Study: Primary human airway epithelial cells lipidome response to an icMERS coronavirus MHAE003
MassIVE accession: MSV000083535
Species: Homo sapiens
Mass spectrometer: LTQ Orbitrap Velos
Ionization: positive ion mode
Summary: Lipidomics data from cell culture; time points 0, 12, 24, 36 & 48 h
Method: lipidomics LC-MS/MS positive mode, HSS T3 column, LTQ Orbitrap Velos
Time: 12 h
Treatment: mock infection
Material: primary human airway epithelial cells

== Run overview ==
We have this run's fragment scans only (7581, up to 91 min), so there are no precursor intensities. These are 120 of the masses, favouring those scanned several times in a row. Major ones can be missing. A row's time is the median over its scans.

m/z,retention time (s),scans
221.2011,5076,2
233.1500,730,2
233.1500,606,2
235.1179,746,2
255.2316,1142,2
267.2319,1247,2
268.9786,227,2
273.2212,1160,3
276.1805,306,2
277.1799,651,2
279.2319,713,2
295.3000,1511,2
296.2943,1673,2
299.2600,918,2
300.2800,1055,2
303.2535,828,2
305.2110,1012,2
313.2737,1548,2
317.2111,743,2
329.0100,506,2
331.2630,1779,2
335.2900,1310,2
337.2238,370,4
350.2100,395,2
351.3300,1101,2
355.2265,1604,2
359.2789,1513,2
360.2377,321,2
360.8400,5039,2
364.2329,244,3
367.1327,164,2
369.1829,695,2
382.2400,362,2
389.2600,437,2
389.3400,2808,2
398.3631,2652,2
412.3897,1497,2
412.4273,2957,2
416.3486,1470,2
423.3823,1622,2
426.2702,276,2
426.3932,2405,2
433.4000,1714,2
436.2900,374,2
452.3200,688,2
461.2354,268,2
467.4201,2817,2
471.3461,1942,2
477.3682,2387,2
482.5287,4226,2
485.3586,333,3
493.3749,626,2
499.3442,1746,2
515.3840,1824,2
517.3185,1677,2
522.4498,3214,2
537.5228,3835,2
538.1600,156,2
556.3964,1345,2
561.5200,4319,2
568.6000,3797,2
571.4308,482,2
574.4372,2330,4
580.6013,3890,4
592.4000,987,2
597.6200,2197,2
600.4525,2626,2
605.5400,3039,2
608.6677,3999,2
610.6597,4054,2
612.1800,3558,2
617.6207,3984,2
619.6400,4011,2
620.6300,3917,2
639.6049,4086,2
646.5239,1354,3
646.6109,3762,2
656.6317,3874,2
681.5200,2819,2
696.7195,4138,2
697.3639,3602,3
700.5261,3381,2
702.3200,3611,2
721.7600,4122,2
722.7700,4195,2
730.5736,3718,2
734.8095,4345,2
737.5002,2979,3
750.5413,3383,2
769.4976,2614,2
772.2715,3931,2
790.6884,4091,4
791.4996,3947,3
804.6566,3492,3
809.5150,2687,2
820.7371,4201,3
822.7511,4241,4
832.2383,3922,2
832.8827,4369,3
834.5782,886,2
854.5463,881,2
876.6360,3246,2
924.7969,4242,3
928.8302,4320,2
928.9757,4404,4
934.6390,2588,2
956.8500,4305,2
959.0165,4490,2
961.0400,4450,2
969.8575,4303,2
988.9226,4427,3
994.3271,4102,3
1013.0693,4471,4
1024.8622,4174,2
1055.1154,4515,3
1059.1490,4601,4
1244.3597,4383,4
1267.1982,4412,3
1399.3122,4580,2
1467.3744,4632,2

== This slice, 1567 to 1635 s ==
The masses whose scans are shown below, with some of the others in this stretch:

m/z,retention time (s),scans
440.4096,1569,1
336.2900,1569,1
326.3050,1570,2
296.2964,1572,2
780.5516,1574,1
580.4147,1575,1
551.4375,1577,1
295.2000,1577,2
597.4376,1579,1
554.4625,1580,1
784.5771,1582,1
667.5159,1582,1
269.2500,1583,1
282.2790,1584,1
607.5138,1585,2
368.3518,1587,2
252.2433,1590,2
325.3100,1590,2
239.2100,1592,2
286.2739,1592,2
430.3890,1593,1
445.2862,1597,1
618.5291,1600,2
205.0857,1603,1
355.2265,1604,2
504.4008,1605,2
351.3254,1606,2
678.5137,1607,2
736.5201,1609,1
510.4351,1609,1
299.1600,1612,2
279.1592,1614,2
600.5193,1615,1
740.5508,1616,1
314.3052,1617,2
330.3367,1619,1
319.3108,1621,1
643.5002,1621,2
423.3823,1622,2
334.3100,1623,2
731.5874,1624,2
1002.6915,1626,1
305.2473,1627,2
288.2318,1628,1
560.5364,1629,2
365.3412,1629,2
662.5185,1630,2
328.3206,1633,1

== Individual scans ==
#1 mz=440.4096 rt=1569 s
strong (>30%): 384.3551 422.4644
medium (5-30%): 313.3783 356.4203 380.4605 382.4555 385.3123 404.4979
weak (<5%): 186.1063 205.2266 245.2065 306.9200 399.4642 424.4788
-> Ion formula probably C27H54NO3+. This scan alone may not settle the call.

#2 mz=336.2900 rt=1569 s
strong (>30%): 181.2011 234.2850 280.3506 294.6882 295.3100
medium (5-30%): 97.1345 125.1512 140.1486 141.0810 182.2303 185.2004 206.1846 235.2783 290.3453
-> Ion formula probably C21H38NO2+.

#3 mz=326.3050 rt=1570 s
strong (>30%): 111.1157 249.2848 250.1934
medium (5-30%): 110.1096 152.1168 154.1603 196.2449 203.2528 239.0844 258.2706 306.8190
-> Ion formula probably C20H40NO2+. Much of the strong signal is not assigned to this ion.

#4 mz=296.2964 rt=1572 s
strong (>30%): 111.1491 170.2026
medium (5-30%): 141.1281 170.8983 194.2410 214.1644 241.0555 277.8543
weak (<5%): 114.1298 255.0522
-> Ion formula C19H38NO+; adduct and structure open. This scan alone may not settle the call.

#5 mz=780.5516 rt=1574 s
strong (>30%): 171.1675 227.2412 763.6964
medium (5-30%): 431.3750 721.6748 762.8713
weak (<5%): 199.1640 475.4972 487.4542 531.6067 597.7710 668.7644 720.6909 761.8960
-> Ion formula probably C44H79NO8P+. Much of the strong signal is not assigned to this ion.

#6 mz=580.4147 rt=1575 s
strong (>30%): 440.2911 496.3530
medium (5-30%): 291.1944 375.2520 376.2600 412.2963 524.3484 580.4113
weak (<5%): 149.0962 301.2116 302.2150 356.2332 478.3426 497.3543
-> Ion formula probably C35H54N3O4+.
Peak assignments:
291.1944 = C18H27O3+
375.2520 = C23H35O4+
376.2600 = C21H34N3O3+
412.2963 = C25H38N3O2+
440.2911 = C26H38N3O3+
496.3530 = C30H46N3O3+ (loss of C5H8O)
524.3484 = C31H46N3O4+ (loss of C4H8)
580.4113 = precursor

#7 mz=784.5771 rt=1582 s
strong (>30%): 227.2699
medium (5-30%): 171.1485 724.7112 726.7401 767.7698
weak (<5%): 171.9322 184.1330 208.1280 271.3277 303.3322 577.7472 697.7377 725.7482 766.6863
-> Ion formula C40H82NO13+; adduct and structure open. This scan alone may not settle the call. Much of the strong signal is not assigned to this ion.

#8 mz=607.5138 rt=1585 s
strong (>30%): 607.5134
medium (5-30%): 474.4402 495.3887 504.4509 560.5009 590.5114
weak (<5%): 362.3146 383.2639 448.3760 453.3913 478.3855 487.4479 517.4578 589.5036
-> Likely inorganic or metal-containing ion. This scan alone may not settle the call.

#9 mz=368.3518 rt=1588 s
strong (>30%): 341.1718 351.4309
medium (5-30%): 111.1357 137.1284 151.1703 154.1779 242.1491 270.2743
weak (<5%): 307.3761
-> Ion formula probably C23H46NO2+. Much of the strong signal is not assigned to this ion.

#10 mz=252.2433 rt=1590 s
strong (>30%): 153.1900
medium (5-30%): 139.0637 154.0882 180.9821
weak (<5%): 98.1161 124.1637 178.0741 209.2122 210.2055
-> Ion formula C15H30N3+; adduct and structure open. This scan alone may not settle the call. Much of the strong signal is not assigned to this ion.

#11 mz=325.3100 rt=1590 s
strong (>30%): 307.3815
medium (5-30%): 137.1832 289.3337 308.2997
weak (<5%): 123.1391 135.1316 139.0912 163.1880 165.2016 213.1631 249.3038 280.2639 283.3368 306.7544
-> Ion formula C21H41O2+; adduct and structure open. This scan alone may not settle the call. Much of the strong signal is not assigned to this ion.

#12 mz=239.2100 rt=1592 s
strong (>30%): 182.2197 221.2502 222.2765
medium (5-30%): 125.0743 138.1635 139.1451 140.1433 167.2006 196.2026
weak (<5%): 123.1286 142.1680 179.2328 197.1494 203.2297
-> Ion formula C14H27N2O+; adduct and structure open. This scan alone may not settle the call. Much of the strong signal is not assigned to this ion.

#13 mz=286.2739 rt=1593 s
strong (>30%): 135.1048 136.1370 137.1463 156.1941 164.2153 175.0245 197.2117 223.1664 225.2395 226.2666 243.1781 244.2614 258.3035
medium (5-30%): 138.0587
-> Ion formula probably C17H36NO2+.

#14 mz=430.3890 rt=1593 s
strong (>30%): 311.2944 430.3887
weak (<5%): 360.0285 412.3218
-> Ion formula C25H52NO4+; adduct and structure open.
Peak assignments:
311.2944 = C20H39O2+
430.3887 = precursor

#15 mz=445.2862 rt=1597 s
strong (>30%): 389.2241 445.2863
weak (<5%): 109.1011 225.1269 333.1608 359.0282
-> Ranked ion formulas (unconfirmed): C27H42O3P+ 0.08. Precursor loses C4H8 to 389.2241.

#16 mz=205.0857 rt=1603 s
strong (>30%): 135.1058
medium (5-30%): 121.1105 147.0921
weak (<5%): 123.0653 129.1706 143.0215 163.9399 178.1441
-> Ion formula probably C12H13O3+. This scan alone may not settle the call. Much of the strong signal is not assigned to this ion.

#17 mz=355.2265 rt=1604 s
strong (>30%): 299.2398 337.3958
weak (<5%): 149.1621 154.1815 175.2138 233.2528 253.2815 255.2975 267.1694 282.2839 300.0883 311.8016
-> Ion formula probably C23H31O3+. This scan alone may not settle the call.

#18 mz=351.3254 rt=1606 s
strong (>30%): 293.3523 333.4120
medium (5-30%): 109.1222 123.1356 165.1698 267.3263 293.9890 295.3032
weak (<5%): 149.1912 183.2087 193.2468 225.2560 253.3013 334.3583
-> Ion formula C23H43O2+; adduct and structure open. This scan alone may not settle the call. Much of the strong signal is not assigned to this ion.

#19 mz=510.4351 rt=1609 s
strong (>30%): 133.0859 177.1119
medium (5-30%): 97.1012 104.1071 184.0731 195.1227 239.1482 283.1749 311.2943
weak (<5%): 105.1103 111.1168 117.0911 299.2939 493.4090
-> Ion formula C27H60NO7+; adduct and structure open. Likely class: Organooxygen compounds.
Peak assignments:
97.1012 = C7H13+
111.1168 = C8H15+
117.0911 = C6H13O2+
195.1227 = C8H19O5+
239.1482 = C10H23O6+
283.1749 = C12H27O7+
493.4090 = C27H57O7+ (loss of NH3)

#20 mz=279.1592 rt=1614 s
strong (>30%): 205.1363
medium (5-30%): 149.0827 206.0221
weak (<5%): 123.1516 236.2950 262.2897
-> Ion formula C16H23O4+; adduct and structure open. This scan alone may not settle the call. Much of the strong signal is not assigned to this ion.

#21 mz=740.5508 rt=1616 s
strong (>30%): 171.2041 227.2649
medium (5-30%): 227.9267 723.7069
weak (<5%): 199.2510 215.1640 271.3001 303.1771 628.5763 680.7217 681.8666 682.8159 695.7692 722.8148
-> Ion formula probably C38H78NO12+. This scan alone may not settle the call. Much of the strong signal is not assigned to this ion.

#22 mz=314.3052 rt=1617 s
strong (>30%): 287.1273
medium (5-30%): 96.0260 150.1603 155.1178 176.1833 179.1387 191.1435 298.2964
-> Ion formula probably C19H40NO2+. Much of the strong signal is not assigned to this ion.

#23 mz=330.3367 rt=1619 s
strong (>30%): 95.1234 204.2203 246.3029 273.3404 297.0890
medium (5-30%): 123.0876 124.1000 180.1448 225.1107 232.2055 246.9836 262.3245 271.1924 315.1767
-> Ion formula probably C20H44NO2+. Much of the strong signal is not assigned to this ion.

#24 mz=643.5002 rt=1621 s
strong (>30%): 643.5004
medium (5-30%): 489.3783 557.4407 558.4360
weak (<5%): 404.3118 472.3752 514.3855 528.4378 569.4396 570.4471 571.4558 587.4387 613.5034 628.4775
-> Likely inorganic or metal-containing ion. This scan alone may not settle the call.

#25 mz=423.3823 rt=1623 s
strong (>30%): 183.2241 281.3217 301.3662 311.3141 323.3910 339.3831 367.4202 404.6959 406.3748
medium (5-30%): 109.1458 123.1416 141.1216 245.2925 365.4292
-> Ion formula C27H51O3+; adduct and structure open. This scan alone may not settle the call. Much of the strong signal is not assigned to this ion.

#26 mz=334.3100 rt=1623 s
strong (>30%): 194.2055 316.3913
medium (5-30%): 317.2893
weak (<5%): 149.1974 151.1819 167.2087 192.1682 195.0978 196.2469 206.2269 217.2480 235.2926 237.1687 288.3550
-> Ion formula probably C22H40NO+. This scan alone may not settle the call. Much of the strong signal is not assigned to this ion.

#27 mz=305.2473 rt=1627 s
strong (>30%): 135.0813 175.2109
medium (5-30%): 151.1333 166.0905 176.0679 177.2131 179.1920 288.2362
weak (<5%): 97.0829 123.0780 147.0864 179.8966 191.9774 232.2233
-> Ion formula C20H33O2+; adduct and structure open. This scan alone may not settle the call. Much of the strong signal is not assigned to this ion.

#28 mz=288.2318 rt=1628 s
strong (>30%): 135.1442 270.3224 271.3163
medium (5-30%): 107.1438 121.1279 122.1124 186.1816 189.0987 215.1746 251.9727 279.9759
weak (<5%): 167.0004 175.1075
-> Ion formula probably C19H30NO+. This scan alone may not settle the call.

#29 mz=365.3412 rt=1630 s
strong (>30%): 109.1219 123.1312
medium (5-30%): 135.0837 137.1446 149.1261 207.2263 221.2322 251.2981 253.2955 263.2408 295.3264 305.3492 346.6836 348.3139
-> Ion formula C24H45O2+; adduct and structure open. This scan alone may not settle the call. Much of the strong signal is not assigned to this ion.

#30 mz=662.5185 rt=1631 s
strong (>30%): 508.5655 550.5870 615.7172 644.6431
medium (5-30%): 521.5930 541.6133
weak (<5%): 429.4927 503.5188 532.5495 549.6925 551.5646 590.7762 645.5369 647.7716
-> Likely inorganic or metal-containing ion.

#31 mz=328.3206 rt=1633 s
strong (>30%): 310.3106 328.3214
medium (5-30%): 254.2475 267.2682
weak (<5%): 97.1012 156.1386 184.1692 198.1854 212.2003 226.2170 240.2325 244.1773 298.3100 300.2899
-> Tentatively NAE 18:0, CCCCCCCCCCCCCCCCCC(=O)NCCO or a related isomer (C20H41NO2, [M+H]+).
Possible structures for C20H41NO2 [M+H]+ (probability):
NAE 18:0, CCCCCCCCCCCCCCCCCC(=O)NCCO 35%
N-(hydroxymethyl)-N-methyloctadecanamide, CCCCCCCCCCCCCCCCCC(=O)N(C)CO 7%
none of these 58%
Peak assignments:
254.2475 = C16H32NO+ (loss of C4H10O)
267.2682 = C18H35O+ (loss of C2H7NO)
300.2899 = C18H38NO2+ (loss of C2H4)
310.3106 = C20H40NO+ (loss of H2O)
328.3214 = precursor

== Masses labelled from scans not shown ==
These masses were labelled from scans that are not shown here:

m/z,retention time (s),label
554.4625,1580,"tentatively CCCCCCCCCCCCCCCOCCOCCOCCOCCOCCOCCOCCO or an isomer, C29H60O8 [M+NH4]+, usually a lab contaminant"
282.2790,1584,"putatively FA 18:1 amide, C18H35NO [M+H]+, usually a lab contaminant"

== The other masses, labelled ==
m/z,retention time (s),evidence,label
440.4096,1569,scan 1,tentatively C27H54NO3+
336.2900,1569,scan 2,tentatively C21H38NO2+
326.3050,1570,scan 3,tentatively C20H40NO2+ (the spectrum may be mixed)
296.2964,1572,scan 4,probably C19H38NO+
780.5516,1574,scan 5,tentatively C44H79NO8P+ (the spectrum may be mixed)
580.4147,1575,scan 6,tentatively C35H54N3O4+
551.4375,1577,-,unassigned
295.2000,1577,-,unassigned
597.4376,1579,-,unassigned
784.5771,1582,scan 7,probably C40H82NO13+ (the spectrum may be mixed)
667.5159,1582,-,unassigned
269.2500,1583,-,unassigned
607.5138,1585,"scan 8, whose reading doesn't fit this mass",unassigned
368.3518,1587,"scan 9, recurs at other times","tentatively C23H46NO2+ (the spectrum may be mixed) (perhaps background, or a peak's tail)"
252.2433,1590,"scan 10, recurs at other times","probably C15H30N3+ (the spectrum may be mixed) (perhaps background, or a peak's tail)"
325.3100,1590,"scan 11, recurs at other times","probably C21H41O2+ (the spectrum may be mixed) (perhaps background, or a peak's tail)"
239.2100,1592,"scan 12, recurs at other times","probably C14H27N2O+ (the spectrum may be mixed) (perhaps background, or a peak's tail)"
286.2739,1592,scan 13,tentatively C17H36NO2+
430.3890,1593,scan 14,C25H52NO4+
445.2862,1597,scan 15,unassigned
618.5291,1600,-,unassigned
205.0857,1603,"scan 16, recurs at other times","tentatively C12H13O3+ (the spectrum may be mixed) (perhaps background, or a peak's tail)"
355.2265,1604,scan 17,tentatively C23H31O3+
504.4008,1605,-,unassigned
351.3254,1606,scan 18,probably C23H43O2+ (the spectrum may be mixed)
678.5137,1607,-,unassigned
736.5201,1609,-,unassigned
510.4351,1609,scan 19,C27H60NO7+
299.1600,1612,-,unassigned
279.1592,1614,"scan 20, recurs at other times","probably C16H23O4+ (the spectrum may be mixed) (perhaps background, or a peak's tail)"
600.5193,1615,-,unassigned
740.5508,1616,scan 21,tentatively C38H78NO12+ (the spectrum may be mixed)
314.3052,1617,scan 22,tentatively C19H40NO2+ (the spectrum may be mixed)
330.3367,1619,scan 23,tentatively C20H44NO2+ (the spectrum may be mixed)
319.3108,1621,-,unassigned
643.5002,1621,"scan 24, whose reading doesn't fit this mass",unassigned
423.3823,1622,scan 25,probably C27H51O3+ (the spectrum may be mixed)
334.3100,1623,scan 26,tentatively C22H40NO+ (the spectrum may be mixed)
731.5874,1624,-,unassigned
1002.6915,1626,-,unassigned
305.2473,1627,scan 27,probably C20H33O2+ (the spectrum may be mixed)
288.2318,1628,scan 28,tentatively C19H30NO+
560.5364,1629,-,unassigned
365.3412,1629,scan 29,probably C24H45O2+ (the spectrum may be mixed)
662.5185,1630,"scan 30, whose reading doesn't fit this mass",unassigned
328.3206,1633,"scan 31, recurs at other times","tentatively NAE 18:0 or an isomer, C20H41NO2 [M+H]+ (perhaps background, or a peak's tail)"